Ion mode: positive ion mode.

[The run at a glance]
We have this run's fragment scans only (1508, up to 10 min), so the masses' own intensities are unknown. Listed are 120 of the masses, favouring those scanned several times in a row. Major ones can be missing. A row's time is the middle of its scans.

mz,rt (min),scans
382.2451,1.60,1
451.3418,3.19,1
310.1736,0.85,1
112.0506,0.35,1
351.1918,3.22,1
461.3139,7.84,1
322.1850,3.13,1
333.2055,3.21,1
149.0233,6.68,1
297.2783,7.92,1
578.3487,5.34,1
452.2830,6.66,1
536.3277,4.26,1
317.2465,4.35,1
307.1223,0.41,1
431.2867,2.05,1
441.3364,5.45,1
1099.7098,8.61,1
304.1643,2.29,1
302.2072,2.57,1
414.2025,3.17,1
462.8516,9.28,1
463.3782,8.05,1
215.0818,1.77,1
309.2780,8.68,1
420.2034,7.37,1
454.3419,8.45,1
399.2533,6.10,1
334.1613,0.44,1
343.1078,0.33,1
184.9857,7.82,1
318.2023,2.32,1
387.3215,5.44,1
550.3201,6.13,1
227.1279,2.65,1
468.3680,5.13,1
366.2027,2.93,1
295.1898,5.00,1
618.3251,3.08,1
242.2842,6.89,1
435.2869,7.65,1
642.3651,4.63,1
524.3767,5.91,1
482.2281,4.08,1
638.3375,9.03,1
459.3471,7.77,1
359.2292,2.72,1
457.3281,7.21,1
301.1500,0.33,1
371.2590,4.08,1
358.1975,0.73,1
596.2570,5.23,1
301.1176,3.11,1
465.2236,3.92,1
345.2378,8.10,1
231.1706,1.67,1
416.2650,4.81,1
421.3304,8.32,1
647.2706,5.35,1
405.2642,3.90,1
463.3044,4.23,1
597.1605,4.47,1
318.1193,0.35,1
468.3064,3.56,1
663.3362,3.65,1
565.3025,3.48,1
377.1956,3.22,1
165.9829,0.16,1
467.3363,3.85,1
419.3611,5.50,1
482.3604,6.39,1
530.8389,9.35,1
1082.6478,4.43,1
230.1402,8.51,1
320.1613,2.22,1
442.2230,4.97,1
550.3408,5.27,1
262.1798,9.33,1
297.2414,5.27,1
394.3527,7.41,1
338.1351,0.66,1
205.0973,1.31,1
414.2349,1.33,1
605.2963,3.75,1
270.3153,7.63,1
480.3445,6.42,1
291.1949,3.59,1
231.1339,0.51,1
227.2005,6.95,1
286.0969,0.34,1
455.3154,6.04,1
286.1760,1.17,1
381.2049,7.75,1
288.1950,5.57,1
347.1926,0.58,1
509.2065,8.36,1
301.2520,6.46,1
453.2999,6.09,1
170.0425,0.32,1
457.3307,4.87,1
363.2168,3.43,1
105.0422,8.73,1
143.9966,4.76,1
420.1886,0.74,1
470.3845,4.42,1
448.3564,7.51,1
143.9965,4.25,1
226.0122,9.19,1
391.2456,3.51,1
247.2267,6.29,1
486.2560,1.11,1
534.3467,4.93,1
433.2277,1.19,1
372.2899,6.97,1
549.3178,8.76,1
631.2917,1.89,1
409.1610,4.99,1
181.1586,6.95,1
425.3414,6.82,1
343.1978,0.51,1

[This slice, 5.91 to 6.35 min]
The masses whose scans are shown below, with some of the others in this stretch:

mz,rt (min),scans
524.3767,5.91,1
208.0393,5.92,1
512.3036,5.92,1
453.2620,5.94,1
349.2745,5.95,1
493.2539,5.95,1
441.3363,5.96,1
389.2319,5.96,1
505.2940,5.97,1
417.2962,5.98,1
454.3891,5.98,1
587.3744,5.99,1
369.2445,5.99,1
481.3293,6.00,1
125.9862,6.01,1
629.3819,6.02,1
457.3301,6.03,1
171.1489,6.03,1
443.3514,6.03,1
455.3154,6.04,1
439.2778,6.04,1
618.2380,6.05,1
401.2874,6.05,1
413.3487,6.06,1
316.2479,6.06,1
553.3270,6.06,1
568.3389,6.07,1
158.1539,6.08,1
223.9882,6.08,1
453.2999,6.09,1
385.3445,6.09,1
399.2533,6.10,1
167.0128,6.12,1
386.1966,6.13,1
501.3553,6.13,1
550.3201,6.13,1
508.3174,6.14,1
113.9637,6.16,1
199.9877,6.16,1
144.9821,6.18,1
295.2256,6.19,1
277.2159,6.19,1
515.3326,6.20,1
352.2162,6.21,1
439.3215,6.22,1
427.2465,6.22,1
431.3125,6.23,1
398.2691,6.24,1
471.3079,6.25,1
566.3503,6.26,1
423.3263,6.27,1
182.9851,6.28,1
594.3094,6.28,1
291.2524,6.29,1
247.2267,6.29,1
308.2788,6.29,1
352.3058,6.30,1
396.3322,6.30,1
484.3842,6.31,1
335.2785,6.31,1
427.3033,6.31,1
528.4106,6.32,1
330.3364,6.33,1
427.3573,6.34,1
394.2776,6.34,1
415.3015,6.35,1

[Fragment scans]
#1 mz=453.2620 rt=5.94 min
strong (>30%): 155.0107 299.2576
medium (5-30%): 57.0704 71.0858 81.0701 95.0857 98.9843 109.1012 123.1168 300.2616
Ion formula probably C21H42O8P+. Class: Glycerophospholipids.
Peak formulas, by exact mass: 57.0704 C4H9+; 71.0858 C5H11+; 81.0701 C6H9+; 95.0857 C7H11+; 98.9843 H4O4P+; 109.1012 C8H13+; 123.1168 C9H15+; 155.0107 C3H8O5P+; 299.2576 C18H35O3+

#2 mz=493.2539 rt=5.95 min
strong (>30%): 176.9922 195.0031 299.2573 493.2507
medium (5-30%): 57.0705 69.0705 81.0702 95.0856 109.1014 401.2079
Ranked ion formulas (unconfirmed): C21H43NaO9P+ 0.62. If right, neutral C21H43O9P, [M+Na]+. Under C21H43NaO9P+: assigned ions: 299.2573 C18H35O3+, 195.0031 C3H9NaO6P+, 176.9922 C3H7NaO5P+, 109.1014 C8H13+, 95.0856 C7H11+, 81.0702 C6H9+, 69.0705 C5H9+, 57.0705 C4H9+.

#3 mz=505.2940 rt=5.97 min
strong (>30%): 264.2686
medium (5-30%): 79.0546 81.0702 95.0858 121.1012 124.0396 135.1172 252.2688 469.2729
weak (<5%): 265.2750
Neutral losses: 2 H2O to 469.2729. Fragments with one fitting formula: 135.1172 C10H15+, 124.0396 C6H6NO2+, 121.1012 C9H13+, 95.0858 C7H11+, 81.0702 C6H9+, 79.0546 C6H7+. Ranked ion formulas (unconfirmed): C24H45N2O7S+ 0.16.

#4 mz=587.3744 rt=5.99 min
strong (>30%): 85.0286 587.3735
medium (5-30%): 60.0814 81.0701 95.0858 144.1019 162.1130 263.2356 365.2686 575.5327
Fragments with one fitting formula: 162.1130 C7H16NO3+, 95.0858 C7H11+, 85.0286 C4H5O2+, 81.0701 C6H9+, 60.0814 C3H10N+. Often a marker: 85.0286 (the acylcarnitine marker); isomers are possible.

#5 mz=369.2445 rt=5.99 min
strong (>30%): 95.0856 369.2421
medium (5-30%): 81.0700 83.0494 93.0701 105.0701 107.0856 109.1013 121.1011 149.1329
Fragments with one fitting formula: 149.1329 C11H17+, 121.1011 C9H13+, 109.1013 C8H13+, 107.0856 C8H11+, 105.0701 C8H9+, 95.0856 C7H11+, 93.0701 C7H9+, 83.0494 C5H7O+, 81.0700 C6H9+.

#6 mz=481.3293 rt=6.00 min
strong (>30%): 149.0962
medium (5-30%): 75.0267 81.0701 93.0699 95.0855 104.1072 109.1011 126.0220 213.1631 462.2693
Fragments with one fitting formula: 109.1011 C8H13+, 104.1072 C5H14NO+, 95.0855 C7H11+, 93.0699 C7H9+, 81.0701 C6H9+.

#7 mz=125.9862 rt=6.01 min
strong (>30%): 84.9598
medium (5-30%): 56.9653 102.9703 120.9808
Probably not a sample metabolite as such: calcium adduct ion, CaC3H4NO2+.

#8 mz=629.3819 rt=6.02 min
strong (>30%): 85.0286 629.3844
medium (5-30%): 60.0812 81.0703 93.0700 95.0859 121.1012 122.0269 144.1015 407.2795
Fragments with one fitting formula: 121.1012 C9H13+, 95.0859 C7H11+, 93.0700 C7H9+, 85.0286 C4H5O2+, 81.0703 C6H9+, 60.0812 C3H10N+. Often a marker: 85.0286 (the acylcarnitine marker); isomers are possible. Ranked ion formulas (unconfirmed): C32H57N2O8S+ 0.10.

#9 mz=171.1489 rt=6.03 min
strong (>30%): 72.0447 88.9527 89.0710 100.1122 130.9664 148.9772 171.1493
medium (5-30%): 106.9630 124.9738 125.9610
Ion C9H19N2O+, likely [M+H]+ of C9H18N2O; structure open.

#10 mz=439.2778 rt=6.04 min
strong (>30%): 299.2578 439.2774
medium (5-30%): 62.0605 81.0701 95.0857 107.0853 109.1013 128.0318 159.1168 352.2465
Ion C21H40N2NaO6+, likely [M+Na]+ of C21H40N2O6; structure open. Class: Carboxylic acids and derivatives.
Peak formulas, by exact mass: 62.0605 C2H8NO+; 81.0701 C6H9+; 95.0857 C7H11+; 107.0853 C8H11+; 109.1013 C8H13+; 128.0318 C3H7NNaO3+; 159.1168 C12H15+; 299.2578 C18H35O3+; 352.2465 C18H35NNaO4+ loss of C3H5NO2; 439.2774 precursor

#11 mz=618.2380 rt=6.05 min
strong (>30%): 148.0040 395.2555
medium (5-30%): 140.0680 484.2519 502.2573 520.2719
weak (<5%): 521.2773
Tentatively 3-Sulfocholyltaurine, CC(CCC(=O)NCCS(=O)(=O)O)C1CCC2C3C(O)CC4CC(OS(=O)(=O)O)CCC4(C)C3CC(O)C12C or a related isomer (C26H45NO10S2, [M+Na]+). Class: Steroids and steroid derivatives.
Peak formulas, by exact mass: 140.0680 C5H11NNaO2+; 520.2719 C26H43NNaO6S+ loss of H2O4S
Ranked candidates for C26H45NO10S2 [M+Na]+: 3-Sulfocholyltaurine, CC(CCC(=O)NCCS(=O)(=O)O)C1CCC2C3C(O)CC4CC(OS(=O)(=O)O)CCC4(C)C3CC(O)C12C 14%; CC(CCC(=O)NCCS(=O)(=O)O)C1CCC2C3C(OS(=O)(=O)O)CC4CC(O)CCC4(C)C3CC(O)C12C 9%; CC(CCC(=O)NCCS(=O)(=O)O)C1CCC2C3C(OS(=O)(=O)O)C(O)C4CC(O)CCC4(C)C3CCC12C 7%; not listed 70%

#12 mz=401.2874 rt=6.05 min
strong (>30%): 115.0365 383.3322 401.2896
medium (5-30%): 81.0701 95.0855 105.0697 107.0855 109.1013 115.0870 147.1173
Fragments with one fitting formula: 147.1173 C11H15+, 115.0870 C5H11N2O+, 109.1013 C8H13+, 107.0855 C8H11+, 105.0697 C8H9+, 95.0855 C7H11+, 81.0701 C6H9+.

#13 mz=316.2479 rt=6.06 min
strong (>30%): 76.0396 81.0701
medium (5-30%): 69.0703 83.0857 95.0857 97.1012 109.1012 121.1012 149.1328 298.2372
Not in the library, but it fragments like 3-hydroxyhexadecanoyl glycine (CCCCCCCCCCCCCC(O)CC(=O)NCC(=O)O) offset by -14.0157 = -CH2. So [M+H]+ of C17H33NO4. Reads as one CH2 fewer (demethylated form or lower homolog). The link is tentative.
Peak formulas, by exact mass: 69.0703 C5H9+; 76.0396 C2H6NO2+; 81.0701 C6H9+; 83.0857 C6H11+; 95.0857 C7H11+; 97.1012 C7H13+; 109.1012 C8H13+; 121.1012 C9H13+; 149.1328 C11H17+; 298.2372 C17H32NO3+ loss of H2O

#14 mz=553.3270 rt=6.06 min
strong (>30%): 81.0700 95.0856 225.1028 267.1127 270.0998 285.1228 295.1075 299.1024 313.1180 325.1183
Fragments with one fitting formula: 95.0856 C7H11+, 81.0700 C6H9+. Ranked ion formulas (unconfirmed): C32H45N2O6+ 0.38.

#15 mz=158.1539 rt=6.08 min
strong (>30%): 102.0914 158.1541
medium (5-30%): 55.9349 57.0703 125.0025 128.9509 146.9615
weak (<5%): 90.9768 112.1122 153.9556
Ion C9H20NO+, likely [M+H]+ of C9H19NO; structure open.

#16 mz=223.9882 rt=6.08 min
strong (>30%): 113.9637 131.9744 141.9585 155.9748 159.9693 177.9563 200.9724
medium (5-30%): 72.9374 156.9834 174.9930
Reads as inorganic or metal-containing ion.

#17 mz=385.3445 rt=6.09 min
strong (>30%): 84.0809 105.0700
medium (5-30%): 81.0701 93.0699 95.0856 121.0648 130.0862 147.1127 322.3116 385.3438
Ranked ion formulas (unconfirmed): C22H45N2O3+ 0.69. If right, neutral C22H44N2O3, [M+H]+. Under C22H45N2O3+: assigned product ions: 322.3116 C21H40NO+, 147.1127 C6H15N2O2+, 130.0862 C6H12NO2+, 121.0648 C8H9O+, 105.0700 C8H9+, 95.0856 C7H11+, 93.0699 C7H9+, 84.0809 C5H10N+, 81.0701 C6H9+. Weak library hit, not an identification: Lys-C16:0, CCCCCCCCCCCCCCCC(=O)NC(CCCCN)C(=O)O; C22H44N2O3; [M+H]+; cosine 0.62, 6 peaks. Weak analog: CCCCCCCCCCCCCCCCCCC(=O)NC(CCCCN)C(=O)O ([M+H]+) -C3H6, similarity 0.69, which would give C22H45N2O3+.

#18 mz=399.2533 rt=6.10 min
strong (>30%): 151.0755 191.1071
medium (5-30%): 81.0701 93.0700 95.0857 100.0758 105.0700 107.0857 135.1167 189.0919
Composition C25H35O4+; not identified further. Class: Prenol lipids.
Peak formulas, by exact mass: 81.0701 C6H9+; 93.0700 C7H9+; 95.0857 C7H11+; 105.0700 C8H9+; 107.0857 C8H11+; 135.1167 C10H15+; 151.0755 C9H11O2+; 189.0919 C12H13O2+; 191.1071 C12H15O2+

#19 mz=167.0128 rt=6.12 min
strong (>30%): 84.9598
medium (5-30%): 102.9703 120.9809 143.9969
Reads as inorganic or metal-containing ion.

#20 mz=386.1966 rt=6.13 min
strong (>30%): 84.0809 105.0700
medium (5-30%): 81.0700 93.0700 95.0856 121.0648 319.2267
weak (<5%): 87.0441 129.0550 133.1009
Ion formula probably C22H28NO5+.
Peak formulas, by exact mass: 81.0700 C6H9+; 87.0441 C4H7O2+; 93.0700 C7H9+; 95.0856 C7H11+; 105.0700 C8H9+; 121.0648 C8H9O+; 129.0550 C6H9O3+; 133.1009 C10H13+

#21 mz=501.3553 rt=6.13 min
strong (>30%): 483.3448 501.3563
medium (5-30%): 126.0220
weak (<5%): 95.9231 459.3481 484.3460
Ion formula probably C29H50NaO5+. A better scan would help confirm this.
Peak formulas, by exact mass: 459.3481 C29H47O4+; 483.3448 C29H48NaO4+ loss of H2O; 501.3563 precursor
Ranked candidates for C29H50O5 [M+Na]+: CCC(C(C)C)C(O)C(O)C(C)C1CCC2C3CC(=O)C4(O)CC(O)CCC4(C)C3CCC12C 15%; not listed 85%

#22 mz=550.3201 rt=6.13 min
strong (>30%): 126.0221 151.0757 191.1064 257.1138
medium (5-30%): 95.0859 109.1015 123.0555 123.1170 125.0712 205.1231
Ion C30H48NO6S+, likely [M+H]+ of C30H47NO6S; structure open. Class: Prenol lipids.
Peak formulas, by exact mass: 95.0859 C7H11+; 109.1015 C8H13+; 123.1170 C9H15+; 126.0221 C2H8NO3S+; 151.0757 C9H11O2+; 191.1064 C12H15O2+; 205.1231 C13H17O2+

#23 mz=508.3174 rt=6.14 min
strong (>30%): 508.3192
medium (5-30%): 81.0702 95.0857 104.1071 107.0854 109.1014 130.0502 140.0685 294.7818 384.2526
Fragments with one fitting formula: 130.0502 C5H8NO3+, 109.1014 C8H13+, 107.0854 C8H11+, 104.1071 C5H14NO+, 95.0857 C7H11+, 81.0702 C6H9+. Often a marker: 104.1071 (choline); isomers are possible.

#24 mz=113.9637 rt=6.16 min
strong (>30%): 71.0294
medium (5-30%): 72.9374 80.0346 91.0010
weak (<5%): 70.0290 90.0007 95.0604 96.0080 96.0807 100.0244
Probably not a sample metabolite as such: iron adduct ion, FeC2H4NO+. A better scan would help confirm this.

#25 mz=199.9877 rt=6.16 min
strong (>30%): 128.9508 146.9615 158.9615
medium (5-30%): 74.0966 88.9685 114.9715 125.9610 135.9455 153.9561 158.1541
Reads as inorganic or metal-containing ion.

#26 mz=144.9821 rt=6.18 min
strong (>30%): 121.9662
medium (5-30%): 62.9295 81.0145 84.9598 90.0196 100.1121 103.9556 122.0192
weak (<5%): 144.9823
Reads as inorganic or metal-containing ion.

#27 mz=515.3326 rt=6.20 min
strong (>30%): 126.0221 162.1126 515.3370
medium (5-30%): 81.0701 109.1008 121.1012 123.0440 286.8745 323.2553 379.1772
Fragments with one fitting formula: 121.1012 C9H13+, 109.1008 C8H13+, 81.0701 C6H9+.

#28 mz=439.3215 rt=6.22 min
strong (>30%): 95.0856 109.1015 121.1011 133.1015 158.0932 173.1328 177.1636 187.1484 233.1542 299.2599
Fragments with one fitting formula: 173.1328 C13H17+, 133.1015 C10H13+, 121.1011 C9H13+, 109.1015 C8H13+, 95.0856 C7H11+.

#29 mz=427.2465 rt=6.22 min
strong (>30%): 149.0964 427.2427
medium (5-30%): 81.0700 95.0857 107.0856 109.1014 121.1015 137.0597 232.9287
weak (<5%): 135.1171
Fragments with one fitting formula: 149.0964 C10H13O+, 135.1171 C10H15+, 121.1015 C9H13+, 109.1014 C8H13+, 107.0856 C8H11+, 95.0857 C7H11+, 81.0700 C6H9+. Ranked ion formulas (unconfirmed): C26H35O5+ 0.25.

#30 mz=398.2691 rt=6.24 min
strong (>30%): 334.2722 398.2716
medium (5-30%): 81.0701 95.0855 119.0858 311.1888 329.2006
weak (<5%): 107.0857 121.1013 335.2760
Ion C20H41NNaO3S+, likely [M+Na]+ of C20H41NO3S; structure open. Another ion of the same compound would help confirm this.
Peak formulas, by exact mass: 81.0701 C6H9+; 95.0855 C7H11+; 107.0857 C8H11+; 119.0858 C9H11+; 121.1013 C9H13+; 334.2722 C19H37NNaO2+ loss of CH4OS; 398.2716 precursor

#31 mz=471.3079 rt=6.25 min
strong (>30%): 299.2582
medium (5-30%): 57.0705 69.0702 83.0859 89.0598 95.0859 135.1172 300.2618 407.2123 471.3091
Ion formula probably C27H44NaO5+. Another ion of the same compound would help confirm this.
Peak formulas, by exact mass: 57.0705 C4H9+; 69.0702 C5H9+; 83.0859 C6H11+; 95.0859 C7H11+; 135.1172 C10H15+; 299.2582 C18H35O3+; 471.3091 precursor

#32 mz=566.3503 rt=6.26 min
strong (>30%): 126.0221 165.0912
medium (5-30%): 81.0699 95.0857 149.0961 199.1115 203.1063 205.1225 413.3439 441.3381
Ion formula probably C31H52NO6S+.
Peak formulas, by exact mass: 81.0699 C6H9+; 95.0857 C7H11+; 126.0221 C2H8NO3S+; 149.0961 C10H13O+; 165.0912 C10H13O2+; 199.1115 C14H15O+; 203.1063 C13H15O2+; 205.1225 C13H17O2+

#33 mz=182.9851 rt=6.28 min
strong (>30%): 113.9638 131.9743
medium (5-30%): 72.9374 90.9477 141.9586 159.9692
Reads as inorganic or metal-containing ion.

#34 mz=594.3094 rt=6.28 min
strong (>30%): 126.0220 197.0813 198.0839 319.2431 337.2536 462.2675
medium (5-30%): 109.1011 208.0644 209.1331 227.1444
Ion formula probably C31H48NO8S+. A better scan would help confirm this.
Peak formulas, by exact mass: 109.1011 C8H13+; 126.0220 C2H8NO3S+; 197.0813 C10H13O4+; 208.0644 C7H14NO4S+; 209.1331 C16H17+; 227.1444 C16H19O+; 319.2431 C24H31+; 337.2536 C24H33O+; 462.2675 C26H40NO4S+

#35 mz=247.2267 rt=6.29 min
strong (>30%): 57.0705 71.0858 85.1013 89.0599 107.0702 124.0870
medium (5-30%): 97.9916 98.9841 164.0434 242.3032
Tentatively 2-(2-decoxyethoxy)ethanol, CCCCCCCCCCOCCOCCO or a related isomer (C14H30O3, [M+H]+). Class: Organooxygen compounds.
Peak formulas, by exact mass: 57.0705 C4H9+; 71.0858 C5H11+; 85.1013 C6H13+; 107.0702 C4H11O3+

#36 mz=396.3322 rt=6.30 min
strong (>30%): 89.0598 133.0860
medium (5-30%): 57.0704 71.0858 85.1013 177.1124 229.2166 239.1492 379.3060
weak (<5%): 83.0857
Tentatively 2-[2-[2-[2-(2-decoxyethoxy)ethoxy]ethoxy]ethoxy]ethanol, CCCCCCCCCCOCCOCCOCCOCCOCCO or a related isomer (C20H42O6, [M+NH4]+). Class: Organooxygen compounds.
Peak formulas, by exact mass: 57.0704 C4H9+; 71.0858 C5H11+; 83.0857 C6H11+; 85.1013 C6H13+; 89.0598 C4H9O2+; 133.0860 C6H13O3+; 177.1124 C8H17O4+; 239.1492 C10H23O6+; 379.3060 C20H43O6+ loss of NH3

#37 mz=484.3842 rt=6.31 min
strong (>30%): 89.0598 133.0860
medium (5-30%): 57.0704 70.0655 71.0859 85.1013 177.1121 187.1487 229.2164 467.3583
Tentatively CCCCCCCCCCOCCOCCOCCOCCOCCOCCOCCO or a related isomer (C24H50O8, [M+NH4]+). Class: Organooxygen compounds.
Peak formulas, by exact mass: 57.0704 C4H9+; 71.0859 C5H11+; 85.1013 C6H13+; 89.0598 C4H9O2+; 133.0860 C6H13O3+; 177.1121 C8H17O4+; 187.1487 C14H19+; 229.2164 C14H29O2+; 467.3583 C24H51O8+ loss of NH3

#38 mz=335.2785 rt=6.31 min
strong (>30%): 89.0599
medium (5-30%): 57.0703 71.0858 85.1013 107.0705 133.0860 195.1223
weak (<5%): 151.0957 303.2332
Tentatively 2-[2-[2-(2-decoxyethoxy)ethoxy]ethoxy]ethanol, CCCCCCCCCCOCCOCCOCCOCCO or a related isomer (C18H38O5, [M+H]+). Class: Organooxygen compounds.
Peak formulas, by exact mass: 57.0703 C4H9+; 71.0858 C5H11+; 85.1013 C6H13+; 107.0705 C4H11O3+; 151.0957 C6H15O4+; 195.1223 C8H19O5+

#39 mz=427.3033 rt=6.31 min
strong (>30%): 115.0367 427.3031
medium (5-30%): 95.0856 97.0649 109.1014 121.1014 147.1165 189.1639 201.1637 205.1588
Ion formula probably C22H44NaO6+.
Peak formulas, by exact mass: 95.0856 C7H11+; 97.0649 C6H9O+; 109.1014 C8H13+; 115.0367 C3H8NaO3+; 121.1014 C9H13+; 147.1165 C11H15+; 189.1639 C14H21+; 201.1637 C15H21+; 205.1588 C14H21O+; 427.3031 precursor

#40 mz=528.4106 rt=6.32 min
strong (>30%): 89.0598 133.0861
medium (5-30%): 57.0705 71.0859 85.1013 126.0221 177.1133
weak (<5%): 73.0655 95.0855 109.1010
Tentatively CCCCCCCCCCOCCOCCOCCOCCOCCOCCOCCOCCO or a related isomer (C26H54O9, [M+NH4]+). Class: Organooxygen compounds.
Peak formulas, by exact mass: 57.0705 C4H9+; 71.0859 C5H11+; 73.0655 C4H9O+; 85.1013 C6H13+; 89.0598 C4H9O2+; 95.0855 C7H11+; 109.1010 C8H13+; 133.0861 C6H13O3+; 177.1133 C8H17O4+

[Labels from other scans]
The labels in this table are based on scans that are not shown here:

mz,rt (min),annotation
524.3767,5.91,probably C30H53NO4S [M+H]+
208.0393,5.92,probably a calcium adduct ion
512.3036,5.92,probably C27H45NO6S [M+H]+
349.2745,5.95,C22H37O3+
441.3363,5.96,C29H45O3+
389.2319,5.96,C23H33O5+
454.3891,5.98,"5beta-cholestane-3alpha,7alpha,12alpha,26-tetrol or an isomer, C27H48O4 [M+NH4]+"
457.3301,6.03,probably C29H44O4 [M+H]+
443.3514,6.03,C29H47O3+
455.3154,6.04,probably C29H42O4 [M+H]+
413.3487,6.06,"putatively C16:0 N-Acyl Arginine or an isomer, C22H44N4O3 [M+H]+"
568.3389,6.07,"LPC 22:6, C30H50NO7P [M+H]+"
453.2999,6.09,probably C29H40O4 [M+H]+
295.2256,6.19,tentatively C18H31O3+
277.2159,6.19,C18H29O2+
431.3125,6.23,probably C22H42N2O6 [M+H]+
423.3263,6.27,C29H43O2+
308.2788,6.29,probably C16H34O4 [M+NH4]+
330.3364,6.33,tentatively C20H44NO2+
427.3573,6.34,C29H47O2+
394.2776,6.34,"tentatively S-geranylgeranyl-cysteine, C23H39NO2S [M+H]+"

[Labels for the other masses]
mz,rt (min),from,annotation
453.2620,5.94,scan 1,tentatively C21H42O8P+
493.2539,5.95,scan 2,unknown
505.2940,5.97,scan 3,unknown
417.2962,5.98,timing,probably [M+H]+ of the molecule that gives 439.2778 (C21H40N2O6)
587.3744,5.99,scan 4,unknown
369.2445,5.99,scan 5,unknown
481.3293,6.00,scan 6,unknown
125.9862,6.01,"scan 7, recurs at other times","probably a calcium adduct ion (perhaps background, or a peak's tail)"
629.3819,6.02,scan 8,unknown
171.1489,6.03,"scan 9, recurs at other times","probably C9H18N2O [M+H]+ (perhaps background, or a peak's tail)"
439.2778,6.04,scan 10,probably C21H40N2O6 [M+Na]+
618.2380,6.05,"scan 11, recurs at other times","tentatively 3-Sulfocholyltaurine or an isomer, C26H45NO10S2 [M+Na]+ (perhaps background, or a peak's tail)"
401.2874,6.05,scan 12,unknown
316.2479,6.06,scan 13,probably C17H33NO4 [M+H]+
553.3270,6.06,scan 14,unknown
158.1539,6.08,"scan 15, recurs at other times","probably C9H19NO [M+H]+ (perhaps background, or a peak's tail)"
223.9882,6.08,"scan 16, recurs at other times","probably an inorganic or metal-containing ion (perhaps background, or a peak's tail)"
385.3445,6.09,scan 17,unknown
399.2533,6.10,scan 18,C25H35O4+
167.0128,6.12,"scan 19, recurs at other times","probably an inorganic or metal-containing ion (perhaps background, or a peak's tail)"
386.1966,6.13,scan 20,tentatively C22H28NO5+
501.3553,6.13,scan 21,tentatively C29H50NaO5+
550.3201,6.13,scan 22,probably C30H47NO6S [M+H]+
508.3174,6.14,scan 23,unknown
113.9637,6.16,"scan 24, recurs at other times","probably an iron adduct ion (perhaps background, or a peak's tail)"
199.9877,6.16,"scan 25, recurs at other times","probably an inorganic or metal-containing ion (perhaps background, or a peak's tail)"
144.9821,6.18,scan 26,probably an inorganic or metal-containing ion
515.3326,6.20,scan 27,unknown
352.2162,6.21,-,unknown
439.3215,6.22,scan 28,unknown
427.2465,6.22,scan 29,unknown
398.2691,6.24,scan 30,probably C20H41NO3S [M+Na]+
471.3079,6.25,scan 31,tentatively C27H44NaO5+
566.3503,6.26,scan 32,tentatively C31H52NO6S+
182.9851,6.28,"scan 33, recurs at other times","probably an inorganic or metal-containing ion (perhaps background, or a peak's tail)"
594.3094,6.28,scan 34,tentatively C31H48NO8S+
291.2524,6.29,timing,probably [M+H]+ of the molecule that gives 308.2788 (C16H34O4)
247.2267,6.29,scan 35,"tentatively 2-(2-decoxyethoxy)ethanol or an isomer, C14H30O3 [M+H]+, usually a lab contaminant"
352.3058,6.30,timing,"probably [M+NH4]+ of the molecule that gives 335.2785 (C18H38O5), usually a lab contaminant"
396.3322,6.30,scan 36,"tentatively 2-[2-[2-[2-(2-decoxyethoxy)ethoxy]ethoxy]ethoxy]ethanol or an isomer, C20H42O6 [M+NH4]+, usually a lab contaminant"
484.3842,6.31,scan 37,"tentatively CCCCCCCCCCOCCOCCOCCOCCOCCOCCOCCO or an isomer, C24H50O8 [M+NH4]+, usually a lab contaminant"
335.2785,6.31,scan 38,"tentatively 2-[2-[2-(2-decoxyethoxy)ethoxy]ethoxy]ethanol or an isomer, C18H38O5 [M+H]+, usually a lab contaminant"
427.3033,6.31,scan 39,tentatively C22H44NaO6+
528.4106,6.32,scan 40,"tentatively CCCCCCCCCCOCCOCCOCCOCCOCCOCCOCCOCCO or an isomer, C26H54O9 [M+NH4]+, usually a lab contaminant"
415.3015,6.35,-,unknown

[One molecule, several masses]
- At 6.04 min, 2 masses probably come from one molecule, C21H40N2O6: 439.2778 [M+Na]+ and 417.2962 [M+H]+.
- At 6.29 min, 2 masses probably come from one molecule, C16H34O4: 308.2788 [M+NH4]+ and 291.2524 [M+H]+.
- At 6.31 min, 2 masses probably come from one molecule, tentatively 2-[2-[2-(2-decoxyethoxy)ethoxy]ethoxy]ethanol or an isomer (C18H38O5), usually a lab contaminant: 335.2785 [M+H]+ and 352.3058 [M+NH4]+.